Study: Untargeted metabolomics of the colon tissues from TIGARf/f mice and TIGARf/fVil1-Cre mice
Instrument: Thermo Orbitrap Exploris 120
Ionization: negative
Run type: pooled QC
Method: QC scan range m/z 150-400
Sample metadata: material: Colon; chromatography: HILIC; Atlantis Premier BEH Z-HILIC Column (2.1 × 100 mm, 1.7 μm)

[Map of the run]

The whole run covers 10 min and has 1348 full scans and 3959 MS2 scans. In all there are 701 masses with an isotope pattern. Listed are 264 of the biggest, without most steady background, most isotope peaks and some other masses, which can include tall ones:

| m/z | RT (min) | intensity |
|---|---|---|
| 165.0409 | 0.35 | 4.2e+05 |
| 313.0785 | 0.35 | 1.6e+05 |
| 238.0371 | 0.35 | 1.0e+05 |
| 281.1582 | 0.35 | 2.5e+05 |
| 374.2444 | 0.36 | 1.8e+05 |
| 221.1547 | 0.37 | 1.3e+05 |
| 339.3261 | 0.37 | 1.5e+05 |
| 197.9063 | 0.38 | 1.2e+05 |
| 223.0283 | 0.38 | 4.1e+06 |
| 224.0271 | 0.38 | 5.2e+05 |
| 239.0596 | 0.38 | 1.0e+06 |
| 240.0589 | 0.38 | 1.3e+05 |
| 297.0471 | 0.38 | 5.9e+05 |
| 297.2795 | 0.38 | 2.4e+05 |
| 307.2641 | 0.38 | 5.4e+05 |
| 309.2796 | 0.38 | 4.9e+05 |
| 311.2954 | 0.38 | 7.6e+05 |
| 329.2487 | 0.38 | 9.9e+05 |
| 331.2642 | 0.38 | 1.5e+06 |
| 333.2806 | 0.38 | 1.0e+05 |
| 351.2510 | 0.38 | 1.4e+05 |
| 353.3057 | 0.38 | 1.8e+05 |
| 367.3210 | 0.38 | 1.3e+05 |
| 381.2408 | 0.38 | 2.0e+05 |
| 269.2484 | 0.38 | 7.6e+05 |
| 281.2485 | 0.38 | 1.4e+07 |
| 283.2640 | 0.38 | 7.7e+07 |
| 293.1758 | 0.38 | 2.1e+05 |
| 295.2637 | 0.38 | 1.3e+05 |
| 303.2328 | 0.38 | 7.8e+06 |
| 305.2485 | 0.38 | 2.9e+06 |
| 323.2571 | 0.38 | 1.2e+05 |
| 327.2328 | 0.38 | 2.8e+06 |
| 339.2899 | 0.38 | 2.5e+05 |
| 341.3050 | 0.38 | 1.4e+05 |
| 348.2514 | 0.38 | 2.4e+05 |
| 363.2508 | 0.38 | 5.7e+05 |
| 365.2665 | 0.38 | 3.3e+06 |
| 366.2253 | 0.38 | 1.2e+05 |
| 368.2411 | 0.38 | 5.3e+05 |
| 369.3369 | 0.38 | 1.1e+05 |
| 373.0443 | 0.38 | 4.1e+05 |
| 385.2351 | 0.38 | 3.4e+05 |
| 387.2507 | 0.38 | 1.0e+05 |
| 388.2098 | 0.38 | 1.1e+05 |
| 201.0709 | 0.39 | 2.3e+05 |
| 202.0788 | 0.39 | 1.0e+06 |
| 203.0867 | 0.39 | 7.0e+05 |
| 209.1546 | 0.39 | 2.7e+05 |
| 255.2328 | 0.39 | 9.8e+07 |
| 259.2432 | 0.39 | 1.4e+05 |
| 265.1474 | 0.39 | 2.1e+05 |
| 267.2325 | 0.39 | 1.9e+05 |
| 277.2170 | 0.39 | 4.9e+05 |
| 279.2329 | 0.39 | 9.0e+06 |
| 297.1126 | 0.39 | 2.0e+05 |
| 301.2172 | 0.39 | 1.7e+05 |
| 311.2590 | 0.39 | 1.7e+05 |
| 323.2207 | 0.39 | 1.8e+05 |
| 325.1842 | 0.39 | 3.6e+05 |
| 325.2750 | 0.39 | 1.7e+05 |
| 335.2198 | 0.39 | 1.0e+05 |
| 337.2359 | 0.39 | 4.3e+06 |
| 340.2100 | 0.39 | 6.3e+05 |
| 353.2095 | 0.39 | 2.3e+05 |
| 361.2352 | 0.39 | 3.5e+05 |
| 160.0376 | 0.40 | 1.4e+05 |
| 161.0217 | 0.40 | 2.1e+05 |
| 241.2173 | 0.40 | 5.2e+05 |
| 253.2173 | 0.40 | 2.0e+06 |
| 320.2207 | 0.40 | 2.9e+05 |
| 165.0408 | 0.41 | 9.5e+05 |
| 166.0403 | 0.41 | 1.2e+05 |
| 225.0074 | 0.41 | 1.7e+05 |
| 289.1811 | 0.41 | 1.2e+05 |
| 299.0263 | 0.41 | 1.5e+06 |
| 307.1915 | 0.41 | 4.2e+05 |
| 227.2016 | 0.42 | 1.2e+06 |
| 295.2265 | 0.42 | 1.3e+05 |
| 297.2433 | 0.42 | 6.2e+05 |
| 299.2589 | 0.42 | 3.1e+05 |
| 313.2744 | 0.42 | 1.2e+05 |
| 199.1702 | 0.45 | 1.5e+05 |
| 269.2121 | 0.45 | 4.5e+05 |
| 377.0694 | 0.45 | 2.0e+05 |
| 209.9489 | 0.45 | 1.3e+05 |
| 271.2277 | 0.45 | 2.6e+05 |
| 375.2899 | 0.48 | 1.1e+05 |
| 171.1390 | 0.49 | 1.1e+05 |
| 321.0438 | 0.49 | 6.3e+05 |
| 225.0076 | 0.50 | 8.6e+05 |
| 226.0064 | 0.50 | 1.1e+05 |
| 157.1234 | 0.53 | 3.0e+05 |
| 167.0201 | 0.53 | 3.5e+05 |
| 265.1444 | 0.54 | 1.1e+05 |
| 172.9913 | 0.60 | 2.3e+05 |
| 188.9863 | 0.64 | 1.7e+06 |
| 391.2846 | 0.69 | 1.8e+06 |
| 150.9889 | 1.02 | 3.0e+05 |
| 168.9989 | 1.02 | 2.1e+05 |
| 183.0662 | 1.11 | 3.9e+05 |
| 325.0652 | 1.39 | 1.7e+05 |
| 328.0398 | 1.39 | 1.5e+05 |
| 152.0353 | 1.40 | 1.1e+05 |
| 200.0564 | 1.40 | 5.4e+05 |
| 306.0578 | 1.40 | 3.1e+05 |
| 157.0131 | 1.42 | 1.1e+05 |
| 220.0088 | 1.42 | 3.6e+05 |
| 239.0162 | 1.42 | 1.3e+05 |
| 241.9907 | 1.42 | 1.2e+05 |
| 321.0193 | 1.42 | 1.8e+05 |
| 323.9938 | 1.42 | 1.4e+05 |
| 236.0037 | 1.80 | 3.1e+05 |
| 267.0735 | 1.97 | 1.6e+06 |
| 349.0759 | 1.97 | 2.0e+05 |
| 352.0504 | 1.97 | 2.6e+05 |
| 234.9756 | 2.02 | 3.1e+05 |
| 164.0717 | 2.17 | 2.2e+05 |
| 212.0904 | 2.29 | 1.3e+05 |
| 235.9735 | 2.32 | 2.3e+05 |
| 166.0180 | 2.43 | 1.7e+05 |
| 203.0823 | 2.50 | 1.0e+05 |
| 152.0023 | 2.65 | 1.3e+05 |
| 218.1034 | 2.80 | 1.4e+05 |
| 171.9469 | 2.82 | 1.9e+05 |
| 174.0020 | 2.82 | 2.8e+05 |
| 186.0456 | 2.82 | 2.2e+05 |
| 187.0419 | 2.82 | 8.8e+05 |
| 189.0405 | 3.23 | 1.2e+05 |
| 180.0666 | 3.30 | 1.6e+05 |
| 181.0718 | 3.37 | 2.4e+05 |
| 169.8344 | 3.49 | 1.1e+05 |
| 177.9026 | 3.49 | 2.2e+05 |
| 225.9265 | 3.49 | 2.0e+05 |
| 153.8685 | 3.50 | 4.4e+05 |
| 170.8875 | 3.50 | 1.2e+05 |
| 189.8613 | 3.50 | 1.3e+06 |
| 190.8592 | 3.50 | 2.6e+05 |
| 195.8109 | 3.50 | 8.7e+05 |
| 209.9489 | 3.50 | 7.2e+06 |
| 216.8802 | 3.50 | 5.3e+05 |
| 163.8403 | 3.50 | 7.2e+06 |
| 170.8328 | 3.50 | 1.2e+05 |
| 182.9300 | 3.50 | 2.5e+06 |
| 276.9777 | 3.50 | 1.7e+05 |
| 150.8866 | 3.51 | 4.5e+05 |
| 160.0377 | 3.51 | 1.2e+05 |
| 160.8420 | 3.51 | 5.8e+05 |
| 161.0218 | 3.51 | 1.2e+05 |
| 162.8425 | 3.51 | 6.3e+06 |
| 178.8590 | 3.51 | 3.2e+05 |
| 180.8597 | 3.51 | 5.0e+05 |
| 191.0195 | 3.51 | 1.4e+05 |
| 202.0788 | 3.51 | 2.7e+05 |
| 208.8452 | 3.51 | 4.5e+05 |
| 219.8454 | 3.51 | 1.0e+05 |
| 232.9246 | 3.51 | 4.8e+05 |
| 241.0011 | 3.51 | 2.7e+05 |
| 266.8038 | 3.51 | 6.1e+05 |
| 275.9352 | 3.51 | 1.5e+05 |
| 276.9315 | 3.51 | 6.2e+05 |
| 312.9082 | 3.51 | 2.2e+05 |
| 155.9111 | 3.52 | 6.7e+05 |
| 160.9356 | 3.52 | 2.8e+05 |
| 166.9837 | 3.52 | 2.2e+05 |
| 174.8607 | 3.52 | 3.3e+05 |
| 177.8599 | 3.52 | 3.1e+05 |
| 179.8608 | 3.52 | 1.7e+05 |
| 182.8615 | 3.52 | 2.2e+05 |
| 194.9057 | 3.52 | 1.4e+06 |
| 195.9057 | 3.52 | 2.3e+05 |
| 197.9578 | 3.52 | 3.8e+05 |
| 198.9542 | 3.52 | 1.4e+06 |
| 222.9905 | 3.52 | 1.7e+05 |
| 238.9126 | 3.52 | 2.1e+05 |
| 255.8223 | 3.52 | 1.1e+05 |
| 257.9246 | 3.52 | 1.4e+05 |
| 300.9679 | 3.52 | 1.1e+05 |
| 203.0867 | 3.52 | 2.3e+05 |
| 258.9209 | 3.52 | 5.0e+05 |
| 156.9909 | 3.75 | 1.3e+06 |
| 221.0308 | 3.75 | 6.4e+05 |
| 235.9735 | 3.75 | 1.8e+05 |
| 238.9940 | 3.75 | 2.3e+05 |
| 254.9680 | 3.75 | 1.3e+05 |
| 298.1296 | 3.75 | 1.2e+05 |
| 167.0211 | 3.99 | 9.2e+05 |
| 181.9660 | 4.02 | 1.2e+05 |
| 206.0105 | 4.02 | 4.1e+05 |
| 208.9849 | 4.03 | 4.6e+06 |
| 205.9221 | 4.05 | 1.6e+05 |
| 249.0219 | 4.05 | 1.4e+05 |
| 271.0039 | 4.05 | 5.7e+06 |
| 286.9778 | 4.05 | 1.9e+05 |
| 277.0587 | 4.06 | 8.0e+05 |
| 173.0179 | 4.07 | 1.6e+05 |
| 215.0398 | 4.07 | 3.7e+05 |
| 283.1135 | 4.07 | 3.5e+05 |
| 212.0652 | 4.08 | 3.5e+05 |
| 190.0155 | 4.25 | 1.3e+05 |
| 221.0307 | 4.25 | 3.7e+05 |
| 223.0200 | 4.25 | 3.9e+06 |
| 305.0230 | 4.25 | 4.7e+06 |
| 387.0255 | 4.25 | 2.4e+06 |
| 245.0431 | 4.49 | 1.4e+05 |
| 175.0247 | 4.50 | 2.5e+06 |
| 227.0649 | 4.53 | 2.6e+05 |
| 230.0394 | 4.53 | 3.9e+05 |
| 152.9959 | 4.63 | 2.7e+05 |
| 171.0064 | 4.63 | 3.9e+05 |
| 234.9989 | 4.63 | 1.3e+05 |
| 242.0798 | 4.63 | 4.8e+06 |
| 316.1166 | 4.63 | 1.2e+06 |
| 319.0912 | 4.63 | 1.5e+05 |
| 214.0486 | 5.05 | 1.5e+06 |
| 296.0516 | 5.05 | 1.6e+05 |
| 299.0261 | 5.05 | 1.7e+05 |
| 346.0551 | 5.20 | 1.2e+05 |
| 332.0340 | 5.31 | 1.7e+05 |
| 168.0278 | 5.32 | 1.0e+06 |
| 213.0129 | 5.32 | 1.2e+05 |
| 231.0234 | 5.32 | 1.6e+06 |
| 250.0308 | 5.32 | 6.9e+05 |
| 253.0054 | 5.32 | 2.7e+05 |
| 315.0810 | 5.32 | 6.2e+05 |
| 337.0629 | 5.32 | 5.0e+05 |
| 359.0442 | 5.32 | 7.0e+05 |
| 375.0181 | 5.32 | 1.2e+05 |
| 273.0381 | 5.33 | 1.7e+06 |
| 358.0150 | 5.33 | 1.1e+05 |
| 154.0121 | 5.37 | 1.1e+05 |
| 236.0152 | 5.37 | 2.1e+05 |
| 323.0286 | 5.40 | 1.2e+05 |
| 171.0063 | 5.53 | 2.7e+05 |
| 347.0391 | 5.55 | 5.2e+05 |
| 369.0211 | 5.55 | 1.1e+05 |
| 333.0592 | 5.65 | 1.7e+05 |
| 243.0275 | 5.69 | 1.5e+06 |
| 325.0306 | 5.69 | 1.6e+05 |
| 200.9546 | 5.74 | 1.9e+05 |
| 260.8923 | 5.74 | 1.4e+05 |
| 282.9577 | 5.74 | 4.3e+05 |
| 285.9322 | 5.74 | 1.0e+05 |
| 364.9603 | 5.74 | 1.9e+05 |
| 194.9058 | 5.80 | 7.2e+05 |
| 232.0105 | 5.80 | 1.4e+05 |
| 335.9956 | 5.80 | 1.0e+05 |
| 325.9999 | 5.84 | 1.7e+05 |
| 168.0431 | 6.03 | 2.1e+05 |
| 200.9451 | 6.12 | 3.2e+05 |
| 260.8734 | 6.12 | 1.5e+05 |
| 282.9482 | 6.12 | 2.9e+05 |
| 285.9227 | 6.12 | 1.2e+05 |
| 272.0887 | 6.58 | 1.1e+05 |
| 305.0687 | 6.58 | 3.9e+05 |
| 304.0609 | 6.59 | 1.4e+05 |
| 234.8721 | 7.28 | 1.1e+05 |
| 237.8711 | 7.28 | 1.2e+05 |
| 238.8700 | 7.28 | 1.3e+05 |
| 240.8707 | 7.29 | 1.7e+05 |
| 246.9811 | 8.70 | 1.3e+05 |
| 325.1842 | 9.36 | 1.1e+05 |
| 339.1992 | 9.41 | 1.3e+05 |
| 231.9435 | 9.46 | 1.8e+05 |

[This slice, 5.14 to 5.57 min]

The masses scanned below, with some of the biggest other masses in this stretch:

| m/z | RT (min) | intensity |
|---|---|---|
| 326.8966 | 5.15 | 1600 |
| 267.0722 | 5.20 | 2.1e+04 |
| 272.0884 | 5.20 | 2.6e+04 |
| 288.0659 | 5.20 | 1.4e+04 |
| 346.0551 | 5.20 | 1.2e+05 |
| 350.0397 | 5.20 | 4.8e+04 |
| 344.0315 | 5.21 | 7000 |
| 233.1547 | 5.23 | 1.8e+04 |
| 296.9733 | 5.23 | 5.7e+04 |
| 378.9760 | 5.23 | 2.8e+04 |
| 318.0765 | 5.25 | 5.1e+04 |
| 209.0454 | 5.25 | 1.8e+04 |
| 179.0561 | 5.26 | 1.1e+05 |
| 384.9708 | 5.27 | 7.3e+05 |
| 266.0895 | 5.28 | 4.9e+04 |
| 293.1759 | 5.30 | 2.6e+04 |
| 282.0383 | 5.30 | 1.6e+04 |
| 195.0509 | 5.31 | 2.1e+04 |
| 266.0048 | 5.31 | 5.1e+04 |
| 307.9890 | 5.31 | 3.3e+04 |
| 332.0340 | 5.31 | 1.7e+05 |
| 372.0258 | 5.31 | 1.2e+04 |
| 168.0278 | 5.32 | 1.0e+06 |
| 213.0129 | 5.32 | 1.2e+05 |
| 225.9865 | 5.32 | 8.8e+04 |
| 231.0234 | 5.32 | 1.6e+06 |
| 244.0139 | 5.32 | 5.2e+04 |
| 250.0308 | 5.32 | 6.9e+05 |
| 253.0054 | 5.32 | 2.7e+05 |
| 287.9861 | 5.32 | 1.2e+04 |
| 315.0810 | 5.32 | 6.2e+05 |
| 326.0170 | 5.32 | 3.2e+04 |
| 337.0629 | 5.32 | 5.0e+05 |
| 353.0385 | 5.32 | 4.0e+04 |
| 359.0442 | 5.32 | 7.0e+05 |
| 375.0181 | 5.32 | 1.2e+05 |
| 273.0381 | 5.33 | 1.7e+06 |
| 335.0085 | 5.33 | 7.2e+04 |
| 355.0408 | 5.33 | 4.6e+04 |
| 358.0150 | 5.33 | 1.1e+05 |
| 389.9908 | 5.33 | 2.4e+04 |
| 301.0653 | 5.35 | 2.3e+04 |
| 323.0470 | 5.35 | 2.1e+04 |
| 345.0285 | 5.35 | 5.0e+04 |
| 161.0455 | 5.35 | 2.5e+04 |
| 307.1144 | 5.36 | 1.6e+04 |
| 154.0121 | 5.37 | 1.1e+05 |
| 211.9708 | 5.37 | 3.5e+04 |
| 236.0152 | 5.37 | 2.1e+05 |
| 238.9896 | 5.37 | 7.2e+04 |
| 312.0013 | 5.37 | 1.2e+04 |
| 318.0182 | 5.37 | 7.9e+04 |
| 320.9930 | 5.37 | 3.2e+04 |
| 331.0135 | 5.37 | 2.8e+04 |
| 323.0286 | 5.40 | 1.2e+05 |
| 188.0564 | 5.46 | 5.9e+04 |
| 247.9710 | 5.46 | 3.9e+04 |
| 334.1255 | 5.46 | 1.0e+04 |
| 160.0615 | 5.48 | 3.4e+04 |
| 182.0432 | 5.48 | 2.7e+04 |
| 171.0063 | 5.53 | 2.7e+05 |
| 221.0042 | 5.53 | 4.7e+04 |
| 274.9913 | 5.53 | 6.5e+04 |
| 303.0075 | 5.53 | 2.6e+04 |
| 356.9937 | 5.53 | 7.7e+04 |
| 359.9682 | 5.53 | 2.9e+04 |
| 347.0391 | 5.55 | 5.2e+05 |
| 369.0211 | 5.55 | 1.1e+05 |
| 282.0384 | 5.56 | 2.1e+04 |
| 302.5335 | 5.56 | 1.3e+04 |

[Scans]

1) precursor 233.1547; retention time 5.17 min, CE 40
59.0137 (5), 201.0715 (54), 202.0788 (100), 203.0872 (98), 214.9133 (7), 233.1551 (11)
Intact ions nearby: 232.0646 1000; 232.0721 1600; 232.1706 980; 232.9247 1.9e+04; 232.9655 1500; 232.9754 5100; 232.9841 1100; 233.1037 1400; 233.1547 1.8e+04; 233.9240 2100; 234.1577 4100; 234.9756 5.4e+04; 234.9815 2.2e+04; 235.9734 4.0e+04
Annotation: Ion formula probably C15H21O2-. Much of the strong signal is not assigned to this ion. The spectrum may be mixed.

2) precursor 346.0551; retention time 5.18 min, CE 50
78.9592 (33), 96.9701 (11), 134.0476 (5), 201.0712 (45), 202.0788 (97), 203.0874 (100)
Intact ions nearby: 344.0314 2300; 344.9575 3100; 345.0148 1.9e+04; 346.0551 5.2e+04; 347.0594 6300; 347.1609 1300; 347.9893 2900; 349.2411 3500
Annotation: Ion formula probably C10H13N5O7P-. Much of the strong signal is not assigned to this ion.

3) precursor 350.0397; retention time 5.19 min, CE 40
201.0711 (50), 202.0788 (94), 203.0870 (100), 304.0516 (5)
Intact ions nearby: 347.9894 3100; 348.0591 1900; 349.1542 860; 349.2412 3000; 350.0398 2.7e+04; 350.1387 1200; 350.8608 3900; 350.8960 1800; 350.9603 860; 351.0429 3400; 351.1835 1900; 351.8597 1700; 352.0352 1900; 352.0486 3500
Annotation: Tentative formulas, best first: C17H11ClF2NO3- 0.45.

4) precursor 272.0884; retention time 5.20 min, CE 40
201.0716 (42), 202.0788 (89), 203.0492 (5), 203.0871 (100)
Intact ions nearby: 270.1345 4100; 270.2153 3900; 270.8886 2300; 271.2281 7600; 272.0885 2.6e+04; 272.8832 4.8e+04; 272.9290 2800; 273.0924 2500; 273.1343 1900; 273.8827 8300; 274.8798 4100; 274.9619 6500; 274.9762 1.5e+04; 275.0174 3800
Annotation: Ion formula probably C10H14N3O6-. The call may need more than this one scan. Much of the strong signal is not assigned to this ion.

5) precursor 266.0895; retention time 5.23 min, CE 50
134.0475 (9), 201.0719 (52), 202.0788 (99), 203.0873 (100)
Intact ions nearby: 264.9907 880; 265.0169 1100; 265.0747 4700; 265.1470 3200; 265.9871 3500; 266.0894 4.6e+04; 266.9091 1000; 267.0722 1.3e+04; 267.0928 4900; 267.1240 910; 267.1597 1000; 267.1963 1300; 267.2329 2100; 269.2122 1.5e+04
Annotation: Ion formula probably C10H12N5O4-. Much of the strong signal is not assigned to this ion.

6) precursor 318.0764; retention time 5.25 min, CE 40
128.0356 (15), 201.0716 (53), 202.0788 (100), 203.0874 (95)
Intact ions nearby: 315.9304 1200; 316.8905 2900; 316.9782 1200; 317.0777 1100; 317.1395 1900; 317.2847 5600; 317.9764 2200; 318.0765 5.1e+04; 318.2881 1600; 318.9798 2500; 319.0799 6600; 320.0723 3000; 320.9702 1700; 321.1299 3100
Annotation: Tentative formulas, best first: C19H12NO4- 0.41.

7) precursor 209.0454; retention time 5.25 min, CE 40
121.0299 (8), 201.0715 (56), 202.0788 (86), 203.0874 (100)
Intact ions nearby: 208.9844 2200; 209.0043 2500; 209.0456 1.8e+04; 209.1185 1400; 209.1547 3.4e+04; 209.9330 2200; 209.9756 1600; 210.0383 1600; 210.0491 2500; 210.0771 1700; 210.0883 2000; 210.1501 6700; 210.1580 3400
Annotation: Ion formula probably C10H9O5-. Much of the strong signal is not assigned to this ion. The spectrum may be mixed.

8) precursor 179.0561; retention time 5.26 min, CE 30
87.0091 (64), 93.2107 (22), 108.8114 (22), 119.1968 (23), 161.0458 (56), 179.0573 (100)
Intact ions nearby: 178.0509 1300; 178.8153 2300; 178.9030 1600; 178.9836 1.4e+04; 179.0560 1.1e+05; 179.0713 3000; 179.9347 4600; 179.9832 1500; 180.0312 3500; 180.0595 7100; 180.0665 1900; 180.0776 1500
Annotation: Likely formula C6H12O6 ([M-H]-, ion C6H11O6-). A better scan would help confirm this. Estimated probability 0.88.
Structure candidates for C6H12O6 [M-H]-, most likely first: 2,3,4,5-tetrahydroxyhexanoic acid, CC(O)C(O)C(O)C(O)C(=O)O (0.39) | myo-Inositol, OC1C(O)C(O)C(O)C(O)C1O (0.18) | other (0.43)
Peaks: 87.0091 C3H3O3- (loss of C3H8O3) | 161.0458 C6H9O5- (loss of H2O) | 179.0573 C6H11O6- precursor

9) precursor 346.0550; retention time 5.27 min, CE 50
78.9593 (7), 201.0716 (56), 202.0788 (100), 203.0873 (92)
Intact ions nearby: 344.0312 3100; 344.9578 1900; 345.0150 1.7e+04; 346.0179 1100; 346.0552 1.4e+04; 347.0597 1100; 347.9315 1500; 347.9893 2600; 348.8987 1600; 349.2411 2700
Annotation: Ion formula probably C10H13N5O7P-. Much of the strong signal is not assigned to this ion.

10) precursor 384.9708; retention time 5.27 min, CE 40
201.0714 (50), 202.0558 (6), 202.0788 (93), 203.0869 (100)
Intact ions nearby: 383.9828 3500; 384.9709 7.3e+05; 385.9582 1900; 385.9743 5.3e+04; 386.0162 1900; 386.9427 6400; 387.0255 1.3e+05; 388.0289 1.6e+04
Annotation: Tentative formulas, best first: C16H11Cl2O5S- 0.20.

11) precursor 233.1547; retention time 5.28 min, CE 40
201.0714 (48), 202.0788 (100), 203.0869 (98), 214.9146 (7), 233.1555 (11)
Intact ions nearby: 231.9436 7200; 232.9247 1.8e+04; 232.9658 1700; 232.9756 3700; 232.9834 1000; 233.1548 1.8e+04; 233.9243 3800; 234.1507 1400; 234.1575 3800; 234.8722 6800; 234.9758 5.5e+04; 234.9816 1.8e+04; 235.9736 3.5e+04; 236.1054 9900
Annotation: Ion formula probably C15H21O2-. Much of the strong signal is not assigned to this ion. The spectrum may be mixed.

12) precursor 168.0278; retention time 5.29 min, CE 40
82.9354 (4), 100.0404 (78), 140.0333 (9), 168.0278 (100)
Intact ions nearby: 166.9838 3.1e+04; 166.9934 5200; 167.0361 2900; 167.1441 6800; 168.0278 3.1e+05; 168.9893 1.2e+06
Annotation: Reads as salt cluster ion (C5H7NO4Na-). Estimated probability 0.97.

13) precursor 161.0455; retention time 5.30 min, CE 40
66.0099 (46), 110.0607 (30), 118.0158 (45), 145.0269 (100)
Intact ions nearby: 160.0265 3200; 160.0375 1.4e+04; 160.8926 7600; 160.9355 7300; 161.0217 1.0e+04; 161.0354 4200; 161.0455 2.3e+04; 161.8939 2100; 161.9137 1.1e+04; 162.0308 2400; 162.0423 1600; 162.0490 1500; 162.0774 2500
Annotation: Composition C6H9O5-; not identified further. Another ion of the same compound would help confirm this. The spectrum may be mixed.

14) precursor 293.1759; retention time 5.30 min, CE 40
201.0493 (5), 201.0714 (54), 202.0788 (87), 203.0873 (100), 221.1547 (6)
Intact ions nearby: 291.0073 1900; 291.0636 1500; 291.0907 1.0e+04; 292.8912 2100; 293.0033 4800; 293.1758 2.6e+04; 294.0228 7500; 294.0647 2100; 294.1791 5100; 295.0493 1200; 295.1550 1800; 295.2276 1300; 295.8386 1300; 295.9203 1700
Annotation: Ion formula probably C17H25O4-. Much of the strong signal is not assigned to this ion.

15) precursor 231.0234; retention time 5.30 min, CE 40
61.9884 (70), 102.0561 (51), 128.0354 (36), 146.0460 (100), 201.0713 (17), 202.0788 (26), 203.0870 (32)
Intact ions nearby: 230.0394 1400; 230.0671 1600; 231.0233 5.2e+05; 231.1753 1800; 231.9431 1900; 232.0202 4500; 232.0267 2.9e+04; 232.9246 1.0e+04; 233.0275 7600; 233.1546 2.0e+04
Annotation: Unknown.

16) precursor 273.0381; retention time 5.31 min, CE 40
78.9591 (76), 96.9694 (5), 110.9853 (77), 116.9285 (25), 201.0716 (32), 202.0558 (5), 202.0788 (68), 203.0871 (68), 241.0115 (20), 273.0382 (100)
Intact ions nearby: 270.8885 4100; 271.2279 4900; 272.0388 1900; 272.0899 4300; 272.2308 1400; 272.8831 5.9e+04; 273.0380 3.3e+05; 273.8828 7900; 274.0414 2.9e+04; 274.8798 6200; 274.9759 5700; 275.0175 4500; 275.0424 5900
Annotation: Likely formula C7H15O9P ([M-H]-, ion C7H14O9P-).

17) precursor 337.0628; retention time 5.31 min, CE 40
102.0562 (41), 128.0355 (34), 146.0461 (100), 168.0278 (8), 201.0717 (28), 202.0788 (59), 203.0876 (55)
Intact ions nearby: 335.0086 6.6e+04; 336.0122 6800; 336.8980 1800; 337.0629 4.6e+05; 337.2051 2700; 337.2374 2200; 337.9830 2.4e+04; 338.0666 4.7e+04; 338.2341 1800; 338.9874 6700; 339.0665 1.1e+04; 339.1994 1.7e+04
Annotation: No confident match or formula.

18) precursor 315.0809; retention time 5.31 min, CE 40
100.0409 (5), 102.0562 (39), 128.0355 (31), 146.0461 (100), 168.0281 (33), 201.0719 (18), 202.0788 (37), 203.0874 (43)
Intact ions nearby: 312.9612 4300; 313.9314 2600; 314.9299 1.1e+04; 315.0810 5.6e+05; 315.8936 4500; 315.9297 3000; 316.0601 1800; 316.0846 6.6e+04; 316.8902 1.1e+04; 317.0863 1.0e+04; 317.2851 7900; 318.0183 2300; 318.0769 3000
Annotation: No confident match or formula.

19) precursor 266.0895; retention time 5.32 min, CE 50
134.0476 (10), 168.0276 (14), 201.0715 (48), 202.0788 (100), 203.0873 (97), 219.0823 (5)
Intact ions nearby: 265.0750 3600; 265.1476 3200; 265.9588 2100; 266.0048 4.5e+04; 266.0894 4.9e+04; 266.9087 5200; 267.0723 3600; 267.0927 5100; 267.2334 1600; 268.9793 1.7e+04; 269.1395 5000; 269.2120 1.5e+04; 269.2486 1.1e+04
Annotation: Ion formula probably C10H12N5O4-. Much of the strong signal is not assigned to this ion.

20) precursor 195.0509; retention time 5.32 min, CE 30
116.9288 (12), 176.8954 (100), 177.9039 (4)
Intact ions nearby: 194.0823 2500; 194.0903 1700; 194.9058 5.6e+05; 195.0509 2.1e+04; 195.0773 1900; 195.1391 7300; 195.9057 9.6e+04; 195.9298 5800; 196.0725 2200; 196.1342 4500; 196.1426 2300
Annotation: Ion formula probably C6H11O7-. The spectrum may be mixed.

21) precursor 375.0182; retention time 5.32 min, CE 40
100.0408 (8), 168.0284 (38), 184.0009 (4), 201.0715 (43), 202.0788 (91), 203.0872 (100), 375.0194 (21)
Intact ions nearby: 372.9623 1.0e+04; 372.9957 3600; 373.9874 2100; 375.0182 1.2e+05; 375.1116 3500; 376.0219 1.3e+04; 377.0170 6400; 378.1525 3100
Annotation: Tentative formulas, best first: C17H11O8S- 0.19; C9H17N2O8P2S- 0.13.

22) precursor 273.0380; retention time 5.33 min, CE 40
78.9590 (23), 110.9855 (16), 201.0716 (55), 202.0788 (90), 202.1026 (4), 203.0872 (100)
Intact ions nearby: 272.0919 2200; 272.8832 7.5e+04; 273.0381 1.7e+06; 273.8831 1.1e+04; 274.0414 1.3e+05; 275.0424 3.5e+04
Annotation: Ion formula probably C7H14O9P-. The call may need more than this one scan. Much of the strong signal is not assigned to this ion.

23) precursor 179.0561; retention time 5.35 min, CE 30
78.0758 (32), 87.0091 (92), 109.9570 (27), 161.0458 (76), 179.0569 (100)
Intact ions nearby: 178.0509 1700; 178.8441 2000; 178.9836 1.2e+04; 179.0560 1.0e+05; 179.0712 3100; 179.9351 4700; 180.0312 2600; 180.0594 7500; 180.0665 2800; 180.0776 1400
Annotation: Likely formula C6H12O6 ([M-H]-, ion C6H11O6-). Estimated probability 0.87.
Structure candidates for C6H12O6 [M-H]-, most likely first: myo-Inositol, OC1C(O)C(O)C(O)C(O)C1O (0.34) | 3-deoxy-arabino-hexonic acid, O=C(O)C(O)CC(O)C(O)CO (0.04) | other (0.62)
Peaks: 87.0091 C3H3O3- (loss of C3H8O3) | 161.0458 C6H9O5- (loss of H2O) | 179.0569 C6H11O6- precursor

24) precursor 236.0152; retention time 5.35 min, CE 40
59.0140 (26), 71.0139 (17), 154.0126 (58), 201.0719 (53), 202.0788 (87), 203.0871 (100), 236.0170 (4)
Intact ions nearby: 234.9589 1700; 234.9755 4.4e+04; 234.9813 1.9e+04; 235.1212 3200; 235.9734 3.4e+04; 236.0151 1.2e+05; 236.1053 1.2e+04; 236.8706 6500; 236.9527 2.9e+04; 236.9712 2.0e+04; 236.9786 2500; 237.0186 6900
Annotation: Reads as salt cluster ion (C6H6NO4F3Na-). Estimated probability 0.94.

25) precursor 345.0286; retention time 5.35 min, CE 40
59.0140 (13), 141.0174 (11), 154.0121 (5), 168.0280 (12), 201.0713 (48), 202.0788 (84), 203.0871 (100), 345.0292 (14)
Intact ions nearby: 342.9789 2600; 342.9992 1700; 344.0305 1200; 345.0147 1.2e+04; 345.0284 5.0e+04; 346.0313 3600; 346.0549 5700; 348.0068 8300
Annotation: Tentative formulas, best first: C18H15BrFO- 0.24.

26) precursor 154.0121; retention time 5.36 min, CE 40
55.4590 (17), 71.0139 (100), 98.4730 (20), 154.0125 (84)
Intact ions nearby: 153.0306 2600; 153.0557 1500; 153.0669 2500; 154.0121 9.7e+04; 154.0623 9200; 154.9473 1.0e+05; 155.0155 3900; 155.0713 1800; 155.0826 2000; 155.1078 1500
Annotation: Likely Aspartic acid, NC(CC(=O)O)C(=O)O (C4H7NO4, [M+Na-2H]-). Estimated probability 0.86. Likely class: Carboxylic acids and derivatives. Another ion of the same compound would help confirm this.
Peaks: 71.0139 C3H3O2- (loss of CH2NNaO2) | 154.0125 C4H5NNaO4- precursor

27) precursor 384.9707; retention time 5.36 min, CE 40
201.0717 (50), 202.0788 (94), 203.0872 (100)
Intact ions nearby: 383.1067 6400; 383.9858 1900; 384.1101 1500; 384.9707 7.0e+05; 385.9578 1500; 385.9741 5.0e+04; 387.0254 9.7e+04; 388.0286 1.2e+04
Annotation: Tentative formulas, best first: C16H11Cl2O5S- 0.17.

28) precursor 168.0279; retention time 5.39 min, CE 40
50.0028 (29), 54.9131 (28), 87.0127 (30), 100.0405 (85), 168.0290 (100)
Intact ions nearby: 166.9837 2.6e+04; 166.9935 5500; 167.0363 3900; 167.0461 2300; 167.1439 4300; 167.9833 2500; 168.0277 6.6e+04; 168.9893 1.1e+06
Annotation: Likely glutamic acid, NC(CCC(=O)O)C(=O)O (C5H9NO4, [M+Na-2H]-). Estimated probability 0.80. Likely class: Carboxylic acids and derivatives. Another ion of the same compound would help confirm this.
Peaks: 50.0028 C3N- | 100.0405 C4H6NO2- (loss of CHNaO2) | 168.0290 C5H7NNaO4- precursor

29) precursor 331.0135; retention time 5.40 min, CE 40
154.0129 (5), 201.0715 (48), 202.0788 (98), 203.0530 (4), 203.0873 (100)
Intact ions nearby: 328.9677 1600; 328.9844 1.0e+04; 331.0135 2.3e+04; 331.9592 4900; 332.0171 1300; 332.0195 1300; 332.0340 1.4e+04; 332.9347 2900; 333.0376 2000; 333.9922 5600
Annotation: Tentative formulas, best first: C20H12Br- 0.14.

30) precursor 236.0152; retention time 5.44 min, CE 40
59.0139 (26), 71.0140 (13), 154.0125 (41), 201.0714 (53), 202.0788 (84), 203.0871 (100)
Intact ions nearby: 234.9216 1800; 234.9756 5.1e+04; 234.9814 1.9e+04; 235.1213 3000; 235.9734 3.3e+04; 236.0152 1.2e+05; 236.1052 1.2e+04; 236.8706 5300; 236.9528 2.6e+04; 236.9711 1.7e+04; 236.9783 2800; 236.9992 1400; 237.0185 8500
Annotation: Unknown.

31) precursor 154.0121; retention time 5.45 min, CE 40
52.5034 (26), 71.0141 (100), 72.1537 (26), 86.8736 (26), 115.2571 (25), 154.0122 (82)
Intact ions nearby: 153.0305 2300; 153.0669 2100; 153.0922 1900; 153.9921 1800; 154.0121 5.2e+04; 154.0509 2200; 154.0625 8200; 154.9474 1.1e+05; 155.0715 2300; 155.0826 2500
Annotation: Ion formula probably C4H5NNaO4-. Another ion of the same compound would help confirm this.

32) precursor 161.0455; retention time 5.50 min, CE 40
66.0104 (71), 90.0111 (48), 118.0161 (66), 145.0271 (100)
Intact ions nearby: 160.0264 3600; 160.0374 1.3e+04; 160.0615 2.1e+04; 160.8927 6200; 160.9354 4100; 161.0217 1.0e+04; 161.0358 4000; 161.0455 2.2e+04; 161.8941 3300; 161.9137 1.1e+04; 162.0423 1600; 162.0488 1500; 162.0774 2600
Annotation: Composition C6H9O5-; not identified further. Another ion of the same compound would help confirm this. The spectrum may be mixed.

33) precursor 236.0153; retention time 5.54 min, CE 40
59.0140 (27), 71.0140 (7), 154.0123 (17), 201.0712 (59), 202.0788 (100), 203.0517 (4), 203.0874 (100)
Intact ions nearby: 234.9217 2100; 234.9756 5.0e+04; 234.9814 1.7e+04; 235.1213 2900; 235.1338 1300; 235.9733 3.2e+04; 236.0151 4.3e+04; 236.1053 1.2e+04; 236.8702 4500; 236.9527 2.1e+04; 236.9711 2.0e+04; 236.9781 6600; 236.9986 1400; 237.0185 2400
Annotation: Reads as salt cluster ion (C6H6NO4F3Na-). Estimated probability 0.94. The spectrum may be mixed.

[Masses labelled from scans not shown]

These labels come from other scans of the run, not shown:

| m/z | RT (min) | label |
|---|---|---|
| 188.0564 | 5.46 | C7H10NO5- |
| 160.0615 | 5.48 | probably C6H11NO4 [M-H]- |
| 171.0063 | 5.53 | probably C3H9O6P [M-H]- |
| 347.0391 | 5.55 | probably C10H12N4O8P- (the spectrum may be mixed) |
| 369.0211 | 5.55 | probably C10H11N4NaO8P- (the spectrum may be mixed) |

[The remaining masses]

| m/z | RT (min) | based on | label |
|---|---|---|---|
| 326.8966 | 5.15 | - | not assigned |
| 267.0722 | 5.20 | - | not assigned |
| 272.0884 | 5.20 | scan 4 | tentatively C10H14N3O6- (the spectrum may be mixed) |
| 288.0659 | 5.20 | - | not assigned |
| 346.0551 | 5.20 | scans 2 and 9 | tentatively C10H13N5O7P- (the spectrum may be mixed) |
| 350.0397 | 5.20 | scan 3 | not assigned |
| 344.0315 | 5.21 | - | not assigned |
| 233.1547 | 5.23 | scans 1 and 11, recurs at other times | tentatively C15H21O2- (the spectrum may be mixed) (perhaps background, or a peak's tail) |
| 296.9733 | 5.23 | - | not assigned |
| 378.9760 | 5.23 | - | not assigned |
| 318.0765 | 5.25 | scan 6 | not assigned |
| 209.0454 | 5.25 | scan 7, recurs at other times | tentatively C10H9O5- (the spectrum may be mixed) (perhaps background, or a peak's tail) |
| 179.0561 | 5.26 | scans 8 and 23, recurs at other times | probably C6H12O6 [M-H]- (perhaps background, or a peak's tail) |
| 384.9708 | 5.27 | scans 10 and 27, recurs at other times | not assigned (perhaps background, or a peak's tail) |
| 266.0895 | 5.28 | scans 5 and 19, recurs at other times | tentatively C10H12N5O4- (the spectrum may be mixed) (perhaps background, or a peak's tail) |
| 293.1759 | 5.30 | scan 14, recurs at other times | tentatively C17H25O4- (the spectrum may be mixed) (perhaps background, or a peak's tail) |
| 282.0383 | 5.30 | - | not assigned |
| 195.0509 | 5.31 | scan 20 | tentatively C6H11O7- (the spectrum may be mixed) |
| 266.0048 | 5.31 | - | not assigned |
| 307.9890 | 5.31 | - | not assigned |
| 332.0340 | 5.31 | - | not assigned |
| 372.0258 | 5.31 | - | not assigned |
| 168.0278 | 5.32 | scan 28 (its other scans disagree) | likely glutamic acid, C5H9NO4 [M+Na-2H]- |
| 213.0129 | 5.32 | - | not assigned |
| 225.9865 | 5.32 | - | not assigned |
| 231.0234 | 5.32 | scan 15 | not assigned |
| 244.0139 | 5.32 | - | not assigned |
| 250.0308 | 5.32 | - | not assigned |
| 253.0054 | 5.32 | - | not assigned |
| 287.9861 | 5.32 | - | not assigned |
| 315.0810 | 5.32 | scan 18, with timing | probably [2M+Na-2H]- of the molecule that gives 168.0278 (likely glutamic acid) |
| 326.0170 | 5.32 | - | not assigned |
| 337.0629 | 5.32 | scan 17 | not assigned |
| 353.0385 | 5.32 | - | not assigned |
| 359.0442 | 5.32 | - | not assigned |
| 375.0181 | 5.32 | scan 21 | not assigned |
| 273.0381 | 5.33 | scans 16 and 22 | probably C7H15O9P [M-H]- |
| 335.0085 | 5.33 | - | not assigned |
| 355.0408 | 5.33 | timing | probably [M-H+CH3COONa]- of the molecule that gives 273.0381 (C7H15O9P) |
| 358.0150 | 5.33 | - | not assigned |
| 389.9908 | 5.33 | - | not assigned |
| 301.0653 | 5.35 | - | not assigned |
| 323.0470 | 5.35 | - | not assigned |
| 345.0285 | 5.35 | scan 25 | not assigned |
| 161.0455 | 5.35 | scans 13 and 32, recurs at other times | probably C6H9O5- (the spectrum may be mixed) (perhaps background, or a peak's tail) |
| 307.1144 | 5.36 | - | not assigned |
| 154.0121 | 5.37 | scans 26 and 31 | likely Aspartic acid, C4H7NO4 [M+Na-2H]- |
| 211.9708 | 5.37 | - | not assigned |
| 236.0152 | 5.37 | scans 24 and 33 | probably a salt cluster ion |
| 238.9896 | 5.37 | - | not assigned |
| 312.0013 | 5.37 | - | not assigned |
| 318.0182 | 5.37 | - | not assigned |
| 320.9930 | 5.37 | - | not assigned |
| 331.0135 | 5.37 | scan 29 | not assigned |
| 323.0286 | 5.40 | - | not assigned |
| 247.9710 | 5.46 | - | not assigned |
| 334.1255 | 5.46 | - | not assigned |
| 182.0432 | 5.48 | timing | probably [M+Na-2H]- of the molecule that gives 160.0615 (C6H11NO4) |
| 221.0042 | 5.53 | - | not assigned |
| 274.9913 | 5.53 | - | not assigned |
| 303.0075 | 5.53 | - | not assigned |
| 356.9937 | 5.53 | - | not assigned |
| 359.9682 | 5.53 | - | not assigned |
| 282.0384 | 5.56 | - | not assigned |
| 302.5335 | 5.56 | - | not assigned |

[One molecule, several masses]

- At 5.32 min, 2 masses probably come from one molecule, likely glutamic acid (C5H9NO4): 168.0278 [M+Na-2H]- and 315.0810 [2M+Na-2H]-.
- At 5.33 min, 2 masses probably come from one molecule, C7H15O9P: 273.0381 [M-H]- and 355.0408 [M-H+CH3COONa]-.
- At 5.48 min, 2 masses probably come from one molecule, C6H11NO4: 160.0615 [M-H]- and 182.0432 [M+Na-2H]-.